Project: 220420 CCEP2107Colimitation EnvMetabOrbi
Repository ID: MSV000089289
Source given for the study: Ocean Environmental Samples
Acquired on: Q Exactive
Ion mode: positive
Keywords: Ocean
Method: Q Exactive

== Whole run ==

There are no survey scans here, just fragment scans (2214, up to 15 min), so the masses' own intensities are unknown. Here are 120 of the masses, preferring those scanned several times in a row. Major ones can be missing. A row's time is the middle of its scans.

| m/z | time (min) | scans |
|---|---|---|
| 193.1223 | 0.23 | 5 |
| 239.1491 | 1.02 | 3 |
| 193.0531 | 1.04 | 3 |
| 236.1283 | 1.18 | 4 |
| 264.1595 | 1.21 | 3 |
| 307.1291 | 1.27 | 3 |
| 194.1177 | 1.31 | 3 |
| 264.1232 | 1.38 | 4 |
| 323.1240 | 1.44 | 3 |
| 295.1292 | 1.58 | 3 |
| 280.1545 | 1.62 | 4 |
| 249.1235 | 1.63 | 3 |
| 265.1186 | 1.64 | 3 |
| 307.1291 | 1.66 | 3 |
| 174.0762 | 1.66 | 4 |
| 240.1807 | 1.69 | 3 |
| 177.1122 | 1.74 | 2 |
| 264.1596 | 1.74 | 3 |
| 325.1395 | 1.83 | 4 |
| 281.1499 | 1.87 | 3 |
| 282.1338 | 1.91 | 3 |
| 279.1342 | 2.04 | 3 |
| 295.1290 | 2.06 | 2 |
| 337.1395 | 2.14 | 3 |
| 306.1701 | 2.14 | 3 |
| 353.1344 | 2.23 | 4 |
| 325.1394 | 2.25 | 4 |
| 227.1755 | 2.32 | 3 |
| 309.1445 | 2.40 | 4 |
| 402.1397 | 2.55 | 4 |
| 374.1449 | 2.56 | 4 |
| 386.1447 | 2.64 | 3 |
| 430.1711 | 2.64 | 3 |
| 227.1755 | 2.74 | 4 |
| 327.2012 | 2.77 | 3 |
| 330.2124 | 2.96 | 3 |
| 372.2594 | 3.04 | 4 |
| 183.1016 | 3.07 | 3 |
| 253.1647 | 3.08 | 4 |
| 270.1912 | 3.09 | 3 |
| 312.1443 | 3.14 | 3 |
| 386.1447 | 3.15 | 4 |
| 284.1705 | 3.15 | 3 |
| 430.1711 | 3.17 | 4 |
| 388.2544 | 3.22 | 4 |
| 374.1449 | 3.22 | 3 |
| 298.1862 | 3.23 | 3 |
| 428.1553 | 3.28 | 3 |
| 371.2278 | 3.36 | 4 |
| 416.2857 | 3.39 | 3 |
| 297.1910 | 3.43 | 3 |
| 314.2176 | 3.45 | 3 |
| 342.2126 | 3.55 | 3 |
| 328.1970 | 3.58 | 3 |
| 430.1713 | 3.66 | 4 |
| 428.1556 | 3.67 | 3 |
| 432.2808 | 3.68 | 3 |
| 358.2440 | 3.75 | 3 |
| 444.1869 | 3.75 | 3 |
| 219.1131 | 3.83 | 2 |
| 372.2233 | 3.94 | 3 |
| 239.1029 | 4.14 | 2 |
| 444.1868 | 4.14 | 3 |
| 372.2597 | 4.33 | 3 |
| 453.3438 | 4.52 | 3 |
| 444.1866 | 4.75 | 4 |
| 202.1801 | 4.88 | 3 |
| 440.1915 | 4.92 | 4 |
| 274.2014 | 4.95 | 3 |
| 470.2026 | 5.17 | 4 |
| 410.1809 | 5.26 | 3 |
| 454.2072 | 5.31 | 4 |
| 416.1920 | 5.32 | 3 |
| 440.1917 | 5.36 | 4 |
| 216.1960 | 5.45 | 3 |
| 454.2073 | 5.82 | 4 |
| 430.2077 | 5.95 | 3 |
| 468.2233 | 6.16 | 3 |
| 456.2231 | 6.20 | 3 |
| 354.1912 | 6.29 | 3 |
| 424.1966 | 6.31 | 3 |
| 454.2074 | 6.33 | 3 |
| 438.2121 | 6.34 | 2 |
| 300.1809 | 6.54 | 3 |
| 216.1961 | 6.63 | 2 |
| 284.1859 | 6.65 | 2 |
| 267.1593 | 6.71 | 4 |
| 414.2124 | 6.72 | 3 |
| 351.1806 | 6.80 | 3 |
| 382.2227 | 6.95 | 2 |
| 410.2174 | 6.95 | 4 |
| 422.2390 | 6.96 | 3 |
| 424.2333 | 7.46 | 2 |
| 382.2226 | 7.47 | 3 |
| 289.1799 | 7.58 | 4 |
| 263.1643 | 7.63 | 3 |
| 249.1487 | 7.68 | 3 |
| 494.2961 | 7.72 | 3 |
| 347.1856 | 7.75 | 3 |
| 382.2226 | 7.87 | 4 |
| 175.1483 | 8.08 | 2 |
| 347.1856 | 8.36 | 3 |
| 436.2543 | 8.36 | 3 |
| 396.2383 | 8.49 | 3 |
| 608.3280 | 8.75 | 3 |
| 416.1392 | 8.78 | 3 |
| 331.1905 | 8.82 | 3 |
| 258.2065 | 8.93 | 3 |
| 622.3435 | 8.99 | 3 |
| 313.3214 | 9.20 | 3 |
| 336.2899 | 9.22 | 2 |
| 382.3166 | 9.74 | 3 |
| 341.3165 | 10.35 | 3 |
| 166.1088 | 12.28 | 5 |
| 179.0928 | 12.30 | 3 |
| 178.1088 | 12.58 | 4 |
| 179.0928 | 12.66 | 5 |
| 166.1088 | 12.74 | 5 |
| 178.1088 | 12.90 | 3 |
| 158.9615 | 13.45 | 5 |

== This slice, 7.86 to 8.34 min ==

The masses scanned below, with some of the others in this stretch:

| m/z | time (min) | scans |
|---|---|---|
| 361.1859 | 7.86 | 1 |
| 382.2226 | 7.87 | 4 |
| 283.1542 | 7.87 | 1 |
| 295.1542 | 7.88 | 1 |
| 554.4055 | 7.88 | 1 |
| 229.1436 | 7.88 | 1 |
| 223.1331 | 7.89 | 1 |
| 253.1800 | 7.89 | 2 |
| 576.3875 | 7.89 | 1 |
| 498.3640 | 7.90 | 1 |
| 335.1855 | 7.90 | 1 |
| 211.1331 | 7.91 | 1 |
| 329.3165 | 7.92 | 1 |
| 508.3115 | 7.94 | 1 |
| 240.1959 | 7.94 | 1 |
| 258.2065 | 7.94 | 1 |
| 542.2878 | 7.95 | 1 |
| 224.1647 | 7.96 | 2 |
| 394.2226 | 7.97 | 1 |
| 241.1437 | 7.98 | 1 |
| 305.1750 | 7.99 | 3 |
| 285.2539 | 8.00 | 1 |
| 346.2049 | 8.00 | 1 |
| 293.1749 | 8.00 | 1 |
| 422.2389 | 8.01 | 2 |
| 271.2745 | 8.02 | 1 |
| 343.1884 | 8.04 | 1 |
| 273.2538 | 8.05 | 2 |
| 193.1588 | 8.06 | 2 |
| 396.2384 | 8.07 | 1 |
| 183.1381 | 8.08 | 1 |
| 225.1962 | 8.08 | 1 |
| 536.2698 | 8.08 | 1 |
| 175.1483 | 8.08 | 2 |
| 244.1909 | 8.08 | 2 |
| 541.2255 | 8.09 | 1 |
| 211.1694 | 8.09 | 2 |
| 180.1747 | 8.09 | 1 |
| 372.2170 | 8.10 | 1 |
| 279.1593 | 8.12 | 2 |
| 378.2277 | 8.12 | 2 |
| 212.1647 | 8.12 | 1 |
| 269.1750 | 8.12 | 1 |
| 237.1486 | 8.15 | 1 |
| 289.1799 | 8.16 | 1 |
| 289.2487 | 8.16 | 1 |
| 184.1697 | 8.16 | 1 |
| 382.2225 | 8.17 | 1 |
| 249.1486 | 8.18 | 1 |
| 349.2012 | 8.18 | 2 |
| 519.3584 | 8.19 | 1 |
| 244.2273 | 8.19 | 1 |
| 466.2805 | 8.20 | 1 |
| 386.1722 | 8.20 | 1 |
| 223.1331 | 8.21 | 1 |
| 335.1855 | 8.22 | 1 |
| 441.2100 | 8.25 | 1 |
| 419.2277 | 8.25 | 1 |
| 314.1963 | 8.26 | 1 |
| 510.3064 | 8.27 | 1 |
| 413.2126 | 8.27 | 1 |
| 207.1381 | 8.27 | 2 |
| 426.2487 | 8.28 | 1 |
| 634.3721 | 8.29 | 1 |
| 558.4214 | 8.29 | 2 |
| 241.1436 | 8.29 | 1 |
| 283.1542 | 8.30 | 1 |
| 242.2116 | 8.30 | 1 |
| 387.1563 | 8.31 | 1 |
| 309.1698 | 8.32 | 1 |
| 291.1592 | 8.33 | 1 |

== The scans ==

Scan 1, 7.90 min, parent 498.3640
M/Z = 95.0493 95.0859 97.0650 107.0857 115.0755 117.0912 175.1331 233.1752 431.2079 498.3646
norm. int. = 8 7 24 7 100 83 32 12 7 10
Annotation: Likely formula C24H48O9 ([M+NH4]+, ion C24H52NO9+).
Peak assignments: 498.3646 C24H52NO9+ precursor; 233.1752 C12H25O4+; 175.1331 C9H19O3+; 117.0912 C6H13O2+; 115.0755 C6H11O2+; 107.0857 C8H11+; 97.0650 C6H9O+; 95.0859 C7H11+; 95.0493 C6H7O+

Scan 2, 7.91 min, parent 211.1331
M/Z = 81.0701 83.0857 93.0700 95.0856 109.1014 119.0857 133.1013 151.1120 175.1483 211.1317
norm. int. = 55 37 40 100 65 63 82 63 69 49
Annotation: The ion is C12H19O3+.
Peak assignments: 211.1317 C12H19O3+ precursor; 151.1120 C10H15O+ (C2H4O2 lost); 133.1013 C10H13+ (C2H6O3 lost); 119.0857 C9H11+ (C3H8O3 lost); 109.1014 C8H13+ (C4H6O3 lost); 95.0856 C7H11+ (C5H8O3 lost); 93.0700 C7H9+ (C5H10O3 lost); 83.0857 C6H11+ (C6H8O3 lost); 81.0701 C6H9+ (C6H10O3 lost)

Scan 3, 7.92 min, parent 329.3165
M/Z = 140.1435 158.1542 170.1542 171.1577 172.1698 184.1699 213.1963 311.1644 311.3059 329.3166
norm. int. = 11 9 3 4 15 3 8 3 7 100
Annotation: Likely formula C19H40N2O2 ([M+H]+, ion C19H41N2O2+). Likely class: Carboxylic acids and derivatives.
Peak assignments: 329.3166 C19H41N2O2+ precursor; 311.3059 C19H39N2O+ (H2O lost); 213.1963 C12H25N2O+ (C7H16O lost); 184.1699 C11H22NO+ (C8H19NO lost); 172.1698 C10H22NO+ (C9H19NO lost); 170.1542 C10H20NO+ (C9H21NO lost); 158.1542 C9H20NO+ (C10H21NO lost); 140.1435 C9H18N+ (C10H23NO2 lost)
Possible structures for C19H40N2O2 [M+H]+ (probability): CCCCCCCCNC(=O)CCNCCC(O)CCCCC (in silico), p=11%; other, p=89%

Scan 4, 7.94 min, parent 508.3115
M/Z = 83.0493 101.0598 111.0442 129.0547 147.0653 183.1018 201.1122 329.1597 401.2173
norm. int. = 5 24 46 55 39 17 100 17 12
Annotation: [M+NH4]+ of C24H42O10, probably O=C(CCCCC(=O)OCCCCOC(=O)CCCCC(=O)OCCCCO)OCCCCO.
Peak assignments: 201.1122 C10H17O4+ (*C(=O)CCCCC(=O)OCCCCO); 183.1018 C10H15O3+; 147.0653 C6H11O4+; 129.0547 C6H9O3+; 111.0442 C6H7O2+; 101.0598 C5H9O2+; 83.0493 C5H7O+
Possible structures for C24H42O10 [M+NH4]+ (probability): O=C(CCCCC(=O)OCCCCOC(=O)CCCCC(=O)OCCCCO)OCCCCO, p=78%; other, p=22%

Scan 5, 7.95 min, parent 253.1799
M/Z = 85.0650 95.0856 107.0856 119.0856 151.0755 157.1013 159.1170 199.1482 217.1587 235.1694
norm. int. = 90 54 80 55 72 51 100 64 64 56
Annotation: The ion is C15H25O3+.
Peak assignments: 235.1694 C15H23O2+ (H2O lost); 217.1587 C15H21O+ (2 H2O lost); 199.1482 C15H19+ (3 H2O lost); 159.1170 C12H15+; 157.1013 C12H13+; 151.0755 C9H11O2+ (C6H14O lost); 119.0856 C9H11+ (C6H14O3 lost); 107.0856 C8H11+ (C7H14O3 lost); 95.0856 C7H11+ (C8H14O3 lost); 85.0650 C5H9O+ (C10H16O2 lost)

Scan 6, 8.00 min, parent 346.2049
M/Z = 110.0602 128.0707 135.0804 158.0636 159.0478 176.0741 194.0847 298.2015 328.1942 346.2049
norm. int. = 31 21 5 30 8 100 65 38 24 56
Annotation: Ion formula probably C17H32NO4S+.
Peak assignments: 346.2049 C17H32NO4S+ precursor; 328.1942 C17H30NO3S+ (H2O lost); 298.2015 C16H28NO4+ (CH4S lost); 194.0847 C7H16NO3S+ (C10H16O lost); 176.0741 C7H14NO2S+ (C10H18O2 lost); 159.0478 C7H11O2S+ (C10H21NO2 lost); 158.0636 C7H12NOS+ (C10H20O3 lost); 135.0804 C9H11O+; 128.0707 C6H10NO2+; 110.0602 C6H8NO+

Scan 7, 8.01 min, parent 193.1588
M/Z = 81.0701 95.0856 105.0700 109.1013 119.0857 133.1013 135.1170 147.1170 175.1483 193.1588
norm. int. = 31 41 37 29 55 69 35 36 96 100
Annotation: The ion is C13H21O+.
Peak assignments: 193.1588 C13H21O+ precursor; 175.1483 C13H19+ (H2O lost); 147.1170 C11H15+ (C2H6O lost); 135.1170 C10H15+ (C3H6O lost); 133.1013 C10H13+ (C3H8O lost); 119.0857 C9H11+ (C4H10O lost); 109.1013 C8H13+ (C5H8O lost); 105.0700 C8H9+ (C5H12O lost); 95.0856 C7H11+ (C6H10O lost); 81.0701 C6H9+ (C7H12O lost)

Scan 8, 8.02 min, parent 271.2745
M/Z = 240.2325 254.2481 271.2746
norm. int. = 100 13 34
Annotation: Tentatively N-[3-(methylamino)propyl]dodecanamide, CCCCCCCCCCCC(=O)NCCCNC or a related isomer (C16H34N2O, [M+H]+).
Peak assignments: 271.2746 C16H35N2O+ precursor; 254.2481 C16H32NO+ (NH3 lost); 240.2325 C15H30NO+ (CH5N lost)

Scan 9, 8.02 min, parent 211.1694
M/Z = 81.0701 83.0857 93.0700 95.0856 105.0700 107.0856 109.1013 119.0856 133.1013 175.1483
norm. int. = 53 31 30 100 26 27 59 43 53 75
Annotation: The ion is C13H23O2+.
Peak assignments: 175.1483 C13H19+ (2 H2O lost); 133.1013 C10H13+; 109.1013 C8H13+ (C5H10O2 lost); 107.0856 C8H11+ (C5H12O2 lost); 105.0700 C8H9+; 95.0856 C7H11+ (C6H12O2 lost); 93.0700 C7H9+ (C6H14O2 lost); 83.0857 C6H11+ (C7H12O2 lost); 81.0701 C6H9+ (C7H14O2 lost)

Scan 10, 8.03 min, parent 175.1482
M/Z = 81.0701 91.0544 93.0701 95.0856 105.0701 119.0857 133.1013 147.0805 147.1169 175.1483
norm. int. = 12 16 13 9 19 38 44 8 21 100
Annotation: The ion is C13H19+. May be an in-source fragment.
Peak assignments: 175.1483 C13H19+ precursor; 147.1169 C11H15+ (C2H4 lost); 133.1013 C10H13+ (C3H6 lost); 119.0857 C9H11+ (C4H8 lost); 105.0701 C8H9+ (C5H10 lost); 95.0856 C7H11+ (C6H8 lost); 93.0701 C7H9+ (C6H10 lost); 91.0544 C7H7+ (C6H12 lost); 81.0701 C6H9+ (C7H10 lost)

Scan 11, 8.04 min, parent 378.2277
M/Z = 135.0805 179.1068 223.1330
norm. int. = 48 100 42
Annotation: The ion is C21H32NO5+. Likely class: Benzene and substituted derivatives.
Peak assignments: 223.1330 C13H19O3+ (C8H13NO2 lost); 179.1068 C11H15O2+ (C10H17NO3 lost); 135.0805 C9H11O+

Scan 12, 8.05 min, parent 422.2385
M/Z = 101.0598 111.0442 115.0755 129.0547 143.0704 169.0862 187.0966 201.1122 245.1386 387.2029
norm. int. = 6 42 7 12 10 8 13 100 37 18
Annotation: Likely formula C19H32O9 ([M+NH4]+, ion C19H36NO9+).
Peak assignments: 387.2029 C19H31O8+ (H2O + NH3 lost); 245.1386 C12H21O5+ (C7H15NO4 lost); 201.1122 C10H17O4+; 187.0966 C9H15O4+; 169.0862 C9H13O3+; 143.0704 C7H11O3+; 129.0547 C6H9O3+; 115.0755 C6H11O2+; 111.0442 C6H7O2+; 101.0598 C5H9O2+

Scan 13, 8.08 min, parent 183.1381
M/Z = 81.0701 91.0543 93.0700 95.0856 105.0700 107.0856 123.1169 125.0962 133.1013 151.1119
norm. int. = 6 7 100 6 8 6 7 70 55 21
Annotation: The ion is C11H19O2+.
Peak assignments: 151.1119 C10H15O+ (CH4O lost); 133.1013 C10H13+; 125.0962 C8H13O+ (C3H6O lost); 123.1169 C9H15+ (C2H4O2 lost); 107.0856 C8H11+ (C3H8O2 lost); 105.0700 C8H9+; 95.0856 C7H11+ (C4H8O2 lost); 93.0700 C7H9+ (C4H10O2 lost); 91.0543 C7H7+; 81.0701 C6H9+ (C5H10O2 lost)

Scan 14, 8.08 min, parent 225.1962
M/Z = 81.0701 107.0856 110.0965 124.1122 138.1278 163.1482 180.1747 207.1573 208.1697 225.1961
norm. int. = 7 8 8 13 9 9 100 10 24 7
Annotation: The ion is C13H25N2O+.
Peak assignments: 225.1961 C13H25N2O+ precursor; 208.1697 C13H22NO+ (NH3 lost); 180.1747 C12H22N+ (CH3NO lost); 163.1482 C12H19+ (CH6N2O lost); 138.1278 C9H16N+ (C4H9NO lost); 124.1122 C8H14N+ (C5H11NO lost); 110.0965 C7H12N+ (C6H13NO lost); 107.0856 C8H11+ (C5H14N2O lost); 81.0701 C6H9+ (C7H16N2O lost)

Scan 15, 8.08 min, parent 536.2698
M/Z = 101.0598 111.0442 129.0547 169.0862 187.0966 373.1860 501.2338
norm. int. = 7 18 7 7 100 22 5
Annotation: Likely formula C24H38O12 ([M+NH4]+, ion C24H42NO12+).
Peak assignments: 501.2338 C24H37O11+ (H2O + NH3 lost); 373.1860 C18H29O8+ (C6H13NO4 lost); 187.0966 C9H15O4+; 169.0862 C9H13O3+; 129.0547 C6H9O3+; 111.0442 C6H7O2+; 101.0598 C5H9O2+

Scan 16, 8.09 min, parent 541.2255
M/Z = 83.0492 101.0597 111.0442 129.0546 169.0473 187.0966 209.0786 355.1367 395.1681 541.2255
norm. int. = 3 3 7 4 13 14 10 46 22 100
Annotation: Appears at about the same time as scan 15, and the two masses fit one molecule, C24H38O12, as [M+NH4]+ there and [M+Na]+ here. The ion is then C24H38NaO12+.
Peak assignments: 541.2255 C24H38NaO12+ precursor; 395.1681 C18H28NaO8+ (C6H10O4 lost); 355.1367 C15H24NaO8+ (C9H14O4 lost); 209.0786 C9H14NaO4+; 187.0966 C9H15O4+; 169.0473 C6H10NaO4+; 129.0546 C6H9O3+; 111.0442 C6H7O2+; 101.0597 C5H9O2+; 83.0492 C5H7O+

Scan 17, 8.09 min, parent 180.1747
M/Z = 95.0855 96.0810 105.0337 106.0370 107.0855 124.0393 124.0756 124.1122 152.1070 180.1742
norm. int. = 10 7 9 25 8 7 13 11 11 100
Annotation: Likely formula C12H21N ([M+H]+, ion C12H22N+).

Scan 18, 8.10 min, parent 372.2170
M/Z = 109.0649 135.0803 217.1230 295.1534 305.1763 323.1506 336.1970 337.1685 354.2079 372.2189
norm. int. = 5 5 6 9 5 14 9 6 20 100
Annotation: The ion is C22H30NO4+.
Peak assignments: 372.2189 C22H30NO4+ precursor; 336.1970 C22H26NO2+ (2 H2O lost); 217.1230 C14H17O2+ (C8H13NO2 lost); 135.0803 C9H11O+; 109.0649 C7H9O+

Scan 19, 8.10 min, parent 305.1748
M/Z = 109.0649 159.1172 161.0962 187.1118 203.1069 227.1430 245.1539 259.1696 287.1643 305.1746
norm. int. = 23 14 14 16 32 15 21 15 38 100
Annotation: The ion is C18H25O4+.
Peak assignments: 305.1746 C18H25O4+ precursor; 287.1643 C18H23O3+ (H2O lost); 259.1696 C17H23O2+ (CH2O2 lost); 245.1539 C16H21O2+ (C2H4O2 lost); 227.1430 C16H19O+ (C2H6O3 lost); 203.1069 C13H15O2+ (C5H10O2 lost); 187.1118 C13H15O+ (C5H10O3 lost); 161.0962 C11H13O+ (C7H12O3 lost); 159.1172 C12H15+ (C6H10O4 lost); 109.0649 C7H9O+ (C11H16O3 lost)

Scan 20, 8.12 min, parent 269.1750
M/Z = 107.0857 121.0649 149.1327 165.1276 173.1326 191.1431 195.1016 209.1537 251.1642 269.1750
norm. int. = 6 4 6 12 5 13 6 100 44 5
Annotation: Likely formula C15H24O4 ([M+H]+, ion C15H25O4+).
Peak assignments: 269.1750 C15H25O4+ precursor; 251.1642 C15H23O3+ (H2O lost); 209.1537 C13H21O2+ (C2H4O2 lost); 195.1016 C11H15O3+ (C4H10O lost); 191.1431 C13H19O+ (C2H6O3 lost); 173.1326 C13H17+; 165.1276 C11H17O+ (C4H8O3 lost); 149.1327 C11H17+ (C4H8O4 lost); 121.0649 C8H9O+ (C7H16O3 lost); 107.0857 C8H11+ (C7H14O4 lost)

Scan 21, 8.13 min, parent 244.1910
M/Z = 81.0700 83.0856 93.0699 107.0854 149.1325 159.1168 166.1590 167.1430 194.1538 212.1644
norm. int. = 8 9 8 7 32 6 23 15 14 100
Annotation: The ion is C13H26NO3+.
Peak assignments: 212.1644 C12H22NO2+ (CH4O lost); 194.1538 C12H20NO+; 167.1430 C11H19O+ (C2H7NO2 lost); 166.1590 C11H20N+ (C2H6O3 lost); 159.1168 C12H15+; 149.1325 C11H17+; 107.0854 C8H11+; 93.0699 C7H9+; 83.0856 C6H11+ (C7H15NO3 lost); 81.0700 C6H9+ (C7H17NO3 lost)

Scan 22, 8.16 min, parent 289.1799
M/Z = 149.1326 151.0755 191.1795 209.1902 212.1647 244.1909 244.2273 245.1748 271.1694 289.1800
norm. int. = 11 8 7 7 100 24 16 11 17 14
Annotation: The ion is C18H25O3+. Some main peaks are unassigned, so the spectrum may be mixed.

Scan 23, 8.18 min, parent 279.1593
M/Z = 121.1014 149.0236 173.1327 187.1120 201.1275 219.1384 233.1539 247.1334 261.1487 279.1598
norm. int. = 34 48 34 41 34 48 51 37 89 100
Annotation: Likely formula C16H22O4 ([M+H]+, ion C16H23O4+).
Peak assignments: 279.1598 C16H23O4+ precursor; 261.1487 C16H21O3+ (H2O lost); 247.1334 C15H19O3+ (CH4O lost); 233.1539 C15H21O2+ (CH2O2 lost); 219.1384 C14H19O2+ (C2H4O2 lost); 201.1275 C14H17O+ (C2H6O3 lost); 187.1120 C13H15O+ (C3H8O3 lost); 173.1327 C13H17+ (C3H6O4 lost); 149.0236 C8H5O3+ (C8H18O lost); 121.1014 C9H13+ (C7H10O4 lost)

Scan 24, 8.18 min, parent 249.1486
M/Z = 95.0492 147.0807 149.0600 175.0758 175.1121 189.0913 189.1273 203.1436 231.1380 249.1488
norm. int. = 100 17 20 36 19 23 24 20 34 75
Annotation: The ion is C15H21O3+.
Peak assignments: 249.1488 C15H21O3+ precursor; 231.1380 C15H19O2+ (H2O lost); 203.1436 C14H19O+ (CH2O2 lost); 189.1273 C13H17O+ (C2H4O2 lost); 189.0913 C12H13O2+ (C3H8O lost); 175.1121 C12H15O+ (C3H6O2 lost); 175.0758 C11H11O2+ (C4H10O lost); 149.0600 C9H9O2+ (C6H12O lost); 147.0807 C10H11O+ (C5H10O2 lost); 95.0492 C6H7O+ (C9H14O2 lost)

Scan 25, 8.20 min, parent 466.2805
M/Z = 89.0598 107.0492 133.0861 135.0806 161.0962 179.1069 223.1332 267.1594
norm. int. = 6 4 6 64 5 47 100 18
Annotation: Likely formula C25H36O7 ([M+NH4]+, ion C25H40NO7+). Likely class: Benzene and substituted derivatives.
Peak assignments: 267.1594 C15H23O4+ (C10H17NO3 lost); 223.1332 C13H19O3+; 179.1069 C11H15O2+; 161.0962 C11H13O+; 135.0806 C9H11O+; 107.0492 C7H7O+
Possible structures for C25H36O7 [M+NH4]+ (probability): CC(C)(c1ccc(OCCOCCO)cc1)c1ccc(OCCOCCOCCO)cc1 (in silico), p=21%; other, p=79%

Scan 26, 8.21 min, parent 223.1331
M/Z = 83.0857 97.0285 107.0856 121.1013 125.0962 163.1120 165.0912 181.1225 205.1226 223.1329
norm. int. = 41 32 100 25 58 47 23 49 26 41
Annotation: The ion is C13H19O3+.
Peak assignments: 223.1329 C13H19O3+ precursor; 205.1226 C13H17O2+ (H2O lost); 181.1225 C11H17O2+ (C2H2O lost); 165.0912 C10H13O2+ (C3H6O lost); 163.1120 C11H15O+ (C2H4O2 lost); 125.0962 C8H13O+ (C5H6O2 lost); 121.1013 C9H13+ (C4H6O3 lost); 107.0856 C8H11+ (C5H8O3 lost); 97.0285 C5H5O2+ (C8H14O lost); 83.0857 C6H11+ (C7H8O3 lost)

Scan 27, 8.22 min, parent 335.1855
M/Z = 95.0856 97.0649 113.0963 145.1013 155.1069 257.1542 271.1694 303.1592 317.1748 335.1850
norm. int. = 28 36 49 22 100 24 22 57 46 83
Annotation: The ion is C19H27O5+.
Peak assignments: 335.1850 C19H27O5+ precursor; 317.1748 C19H25O4+ (H2O lost); 303.1592 C18H23O4+ (CH4O lost); 271.1694 C18H23O2+ (CH2O2 + H2O lost); 257.1542 C17H21O2+ (C2H6O3 lost); 155.1069 C9H15O2+ (C10H12O3 lost); 145.1013 C11H13+ (C8H14O5 lost); 113.0963 C7H13O+; 97.0649 C6H9O+; 95.0856 C7H11+

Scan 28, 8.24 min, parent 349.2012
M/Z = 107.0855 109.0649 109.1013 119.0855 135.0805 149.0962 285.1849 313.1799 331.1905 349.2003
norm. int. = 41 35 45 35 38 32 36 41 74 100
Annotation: Likely formula C20H28O5 ([M+H]+, ion C20H29O5+).
Peak assignments: 349.2003 C20H29O5+ precursor; 331.1905 C20H27O4+ (H2O lost); 313.1799 C20H25O3+ (2 H2O lost); 285.1849 C19H25O2+ (CH2O2 + H2O lost); 149.0962 C10H13O+; 135.0805 C9H11O+; 119.0855 C9H11+; 109.1013 C8H13+; 109.0649 C7H9O+; 107.0855 C8H11+
Possible structures for C20H28O5 [M+H]+ (probability): CC1=CCCC2(C)OC3C(C)(CCC2O)OC32OC(=O)C(C)=C2CC1, p=4%; CC1=CC2C(C(O)C(O)C(C)=CC34OC3(CC(C)C4O)C1=O)C2(C)C, p=3%; CC1=CC(OO)CC(C)=CC2OC(=O)C(C)=C2CCC2(C)OC2CC1, p=3%; CC1=CC2OC(=O)C(C)=C2CCC2(C)OC2CCC(C)(OO)C=CC1, p=3%; other, p=87%

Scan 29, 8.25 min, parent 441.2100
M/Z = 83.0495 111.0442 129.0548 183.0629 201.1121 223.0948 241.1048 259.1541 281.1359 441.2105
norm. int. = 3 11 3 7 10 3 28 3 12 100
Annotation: Likely formula C20H34O9 ([M+Na]+, ion C20H34NaO9+).
Peak assignments: 441.2105 C20H34NaO9+ precursor; 281.1359 C13H22NaO5+ (C7H12O4 lost); 259.1541 C13H23O5+ (C7H11NaO4 lost); 241.1048 C10H18NaO5+; 223.0948 C10H16NaO4+; 201.1121 C10H17O4+; 183.0629 C7H12NaO4+; 129.0548 C6H9O3+; 111.0442 C6H7O2+; 83.0495 C5H7O+

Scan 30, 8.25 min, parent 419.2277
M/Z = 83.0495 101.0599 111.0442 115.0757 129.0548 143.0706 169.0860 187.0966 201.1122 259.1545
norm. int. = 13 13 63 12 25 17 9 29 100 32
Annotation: Appears at about the same time as scan 29, and the two masses fit one molecule, C20H34O9, as [M+Na]+ there and [M+H]+ here. [M+H]+ of C20H34O9; probably (AA-BD)2 linear, O=C(O)CCCCC(=O)OCCCCOC(=O)CCCCC(=O)OCCCCO or a near isomer.
Peak assignments: 259.1545 C13H23O5+ (C7H12O4 lost); 201.1122 C10H17O4+; 187.0966 C9H15O4+; 169.0860 C9H13O3+; 143.0706 C7H11O3+; 129.0548 C6H9O3+; 115.0757 C6H11O2+; 111.0442 C6H7O2+; 101.0599 C5H9O2+; 83.0495 C5H7O+

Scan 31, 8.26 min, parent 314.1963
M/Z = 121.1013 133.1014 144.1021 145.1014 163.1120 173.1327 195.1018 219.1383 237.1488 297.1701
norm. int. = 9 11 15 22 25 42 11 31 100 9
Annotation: The ion is C16H28NO5+.
Peak assignments: 297.1701 C16H25O5+ (NH3 lost); 237.1488 C14H21O3+ (C2H7NO2 lost); 219.1383 C14H19O2+; 195.1018 C11H15O3+ (C5H13NO2 lost); 173.1327 C13H17+; 163.1120 C11H15O+ (C5H13NO4 lost); 145.1014 C11H13+; 133.1014 C10H13+ (C6H15NO5 lost); 121.1013 C9H13+ (C7H15NO5 lost)

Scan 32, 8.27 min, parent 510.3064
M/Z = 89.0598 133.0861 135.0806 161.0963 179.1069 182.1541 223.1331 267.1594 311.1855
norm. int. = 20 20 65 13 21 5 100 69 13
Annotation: Likely formula C27H40O8 ([M+NH4]+, ion C27H44NO8+). Likely class: Benzene and substituted derivatives.
Peak assignments: 311.1855 C17H27O5+ (C10H17NO3 lost); 267.1594 C15H23O4+; 223.1331 C13H19O3+; 182.1541 C11H20NO+; 179.1069 C11H15O2+; 161.0963 C11H13O+; 135.0806 C9H11O+
Possible structures for C27H40O8 [M+NH4]+ (probability): CC(C)(c1ccc(OCCOCCOCCO)cc1)c1ccc(OCCOCCOCCO)cc1, p=25%; CC(C)(c1ccc(OCCOCCO)cc1)c1ccc(OCCOCCOCCOCCO)cc1 (in silico), p=8%; CCC(c1ccc(OCCOCCOCCO)cc1)c1ccc(OCCOCCOCCO)cc1, p=4%; other, p=63%

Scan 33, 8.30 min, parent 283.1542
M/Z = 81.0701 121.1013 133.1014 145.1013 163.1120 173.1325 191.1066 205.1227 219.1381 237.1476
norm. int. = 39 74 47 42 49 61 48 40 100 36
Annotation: Likely formula C15H22O5 ([M+H]+, ion C15H23O5+).
Peak assignments: 219.1381 C14H19O2+ (CH2O2 + H2O lost); 205.1227 C13H17O2+ (C2H6O3 lost); 191.1066 C12H15O2+ (C3H8O3 lost); 173.1325 C13H17+ (C2H6O5 lost); 163.1120 C11H15O+ (C4H8O4 lost); 145.1013 C11H13+ (C4H10O5 lost); 133.1014 C10H13+ (C5H10O5 lost); 121.1013 C9H13+ (C6H10O5 lost); 81.0701 C6H9+

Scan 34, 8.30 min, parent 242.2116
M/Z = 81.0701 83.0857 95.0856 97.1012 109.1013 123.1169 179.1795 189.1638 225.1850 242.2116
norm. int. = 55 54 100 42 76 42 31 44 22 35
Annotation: The ion is C14H28NO2+.
Peak assignments: 242.2116 C14H28NO2+ precursor; 225.1850 C14H25O2+ (NH3 lost); 189.1638 C14H21+ (2 H2O + NH3 lost); 179.1795 C13H23+ (CH5NO2 lost); 123.1169 C9H15+ (C5H13NO2 lost); 109.1013 C8H13+ (C6H15NO2 lost); 97.1012 C7H13+ (C7H15NO2 lost); 95.0856 C7H11+ (C7H17NO2 lost); 83.0857 C6H11+ (C8H17NO2 lost); 81.0701 C6H9+ (C8H19NO2 lost)

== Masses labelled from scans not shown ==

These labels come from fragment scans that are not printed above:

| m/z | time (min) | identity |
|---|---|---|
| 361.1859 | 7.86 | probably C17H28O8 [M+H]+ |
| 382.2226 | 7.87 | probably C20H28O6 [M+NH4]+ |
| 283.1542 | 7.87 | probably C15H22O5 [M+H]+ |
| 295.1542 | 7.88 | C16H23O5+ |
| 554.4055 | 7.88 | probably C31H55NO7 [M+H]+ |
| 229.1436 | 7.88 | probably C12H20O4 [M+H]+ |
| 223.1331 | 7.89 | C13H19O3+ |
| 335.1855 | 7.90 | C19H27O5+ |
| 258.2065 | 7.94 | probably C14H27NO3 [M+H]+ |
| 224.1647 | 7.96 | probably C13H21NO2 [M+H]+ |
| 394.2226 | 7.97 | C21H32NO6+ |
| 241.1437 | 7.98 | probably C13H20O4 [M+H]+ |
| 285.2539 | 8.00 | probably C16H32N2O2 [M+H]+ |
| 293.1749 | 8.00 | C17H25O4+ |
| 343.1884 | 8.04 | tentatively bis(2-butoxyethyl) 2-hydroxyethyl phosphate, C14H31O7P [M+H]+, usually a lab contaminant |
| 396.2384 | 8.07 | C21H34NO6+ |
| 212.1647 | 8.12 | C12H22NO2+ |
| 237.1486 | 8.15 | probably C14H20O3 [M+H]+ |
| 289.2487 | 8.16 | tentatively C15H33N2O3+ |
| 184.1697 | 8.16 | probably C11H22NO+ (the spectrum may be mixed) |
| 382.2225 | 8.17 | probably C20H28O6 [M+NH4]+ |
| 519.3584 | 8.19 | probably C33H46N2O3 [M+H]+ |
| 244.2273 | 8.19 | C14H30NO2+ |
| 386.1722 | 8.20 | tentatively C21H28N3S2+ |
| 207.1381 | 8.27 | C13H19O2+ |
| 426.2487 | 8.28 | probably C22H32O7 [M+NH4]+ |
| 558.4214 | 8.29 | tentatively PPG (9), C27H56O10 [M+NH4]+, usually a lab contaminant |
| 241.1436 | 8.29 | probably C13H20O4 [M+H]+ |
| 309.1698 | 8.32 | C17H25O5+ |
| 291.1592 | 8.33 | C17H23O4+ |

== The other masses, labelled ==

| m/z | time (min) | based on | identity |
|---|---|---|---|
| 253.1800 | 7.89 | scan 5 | C15H25O3+ |
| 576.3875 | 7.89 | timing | probably [M+Na]+ of the molecule that gives 554.4055 (C31H55NO7) |
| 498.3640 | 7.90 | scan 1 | probably C24H48O9 [M+NH4]+ |
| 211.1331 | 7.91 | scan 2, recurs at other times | C12H19O3+ (perhaps background, or a peak's tail) |
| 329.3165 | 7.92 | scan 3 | probably C19H40N2O2 [M+H]+ |
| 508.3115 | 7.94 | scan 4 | likely O=C(CCCCC(=O)OCCCCOC(=O)CCCCC(=O)OCCCCO)OCCCCO, C24H42O10 [M+NH4]+, usually a lab contaminant |
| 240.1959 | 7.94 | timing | probably [M+H-H2O]+ of the molecule that gives 258.2065 (C14H27NO3) |
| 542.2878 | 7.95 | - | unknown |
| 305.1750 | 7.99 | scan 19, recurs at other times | C18H25O4+ (perhaps background, or a peak's tail) |
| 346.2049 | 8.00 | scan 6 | tentatively C17H32NO4S+ |
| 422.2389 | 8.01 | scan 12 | probably C19H32O9 [M+NH4]+ |
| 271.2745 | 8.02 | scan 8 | tentatively N-[3-(methylamino)propyl]dodecanamide or an isomer, C16H34N2O [M+H]+, usually a lab contaminant |
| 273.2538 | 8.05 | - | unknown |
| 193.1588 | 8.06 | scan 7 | C13H21O+ |
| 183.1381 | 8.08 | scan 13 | C11H19O2+ |
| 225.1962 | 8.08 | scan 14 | C13H25N2O+ |
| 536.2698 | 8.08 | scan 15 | probably C24H38O12 [M+NH4]+ |
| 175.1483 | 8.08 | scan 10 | C13H19+ |
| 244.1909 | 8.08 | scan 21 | C13H26NO3+ |
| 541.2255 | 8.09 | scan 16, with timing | probably [M+Na]+ of the molecule that gives 536.2698 (C24H38O12) |
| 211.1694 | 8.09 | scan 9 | C13H23O2+ |
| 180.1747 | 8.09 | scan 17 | probably C12H21N [M+H]+ |
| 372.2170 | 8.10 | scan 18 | C22H30NO4+ |
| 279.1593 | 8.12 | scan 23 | probably C16H22O4 [M+H]+ |
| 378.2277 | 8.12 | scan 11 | C21H32NO5+ |
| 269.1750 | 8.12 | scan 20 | probably C15H24O4 [M+H]+ |
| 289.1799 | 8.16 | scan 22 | probably C18H25O3+ (the spectrum may be mixed) |
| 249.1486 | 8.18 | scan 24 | C15H21O3+ |
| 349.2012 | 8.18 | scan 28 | probably C20H28O5 [M+H]+ |
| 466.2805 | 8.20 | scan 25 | probably C25H36O7 [M+NH4]+ |
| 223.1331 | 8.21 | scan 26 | C13H19O3+ |
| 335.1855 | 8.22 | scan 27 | C19H27O5+ |
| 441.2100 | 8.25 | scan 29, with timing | probably [M+Na]+ of the molecule that gives 419.2277 (likely (AA-BD)2 linear or an isomer), usually a lab contaminant |
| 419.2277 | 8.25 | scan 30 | likely (AA-BD)2 linear or an isomer, C20H34O9 [M+H]+, usually a lab contaminant |
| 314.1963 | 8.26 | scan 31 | C16H28NO5+ |
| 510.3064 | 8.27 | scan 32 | probably C27H40O8 [M+NH4]+ |
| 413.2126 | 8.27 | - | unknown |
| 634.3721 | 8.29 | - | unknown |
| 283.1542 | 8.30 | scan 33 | probably C15H22O5 [M+H]+ |
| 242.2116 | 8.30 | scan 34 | C14H28NO2+ |
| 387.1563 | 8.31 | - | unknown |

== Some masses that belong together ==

- At 7.88 min, 2 masses probably come from one molecule, C31H55NO7: 554.4055 [M+H]+ and 576.3875 [M+Na]+.
- At 7.94 min, 2 masses probably come from one molecule, C14H27NO3: 258.2065 [M+H]+ and 240.1959 [M+H-H2O]+.
- At 8.08 min, 2 masses probably come from one molecule, C24H38O12: 536.2698 [M+NH4]+ and 541.2255 [M+Na]+.
- At 8.25 min, 2 masses probably come from one molecule, likely (AA-BD)2 linear or an isomer (C20H34O9), usually a lab contaminant: 419.2277 [M+H]+ and 441.2100 [M+Na]+.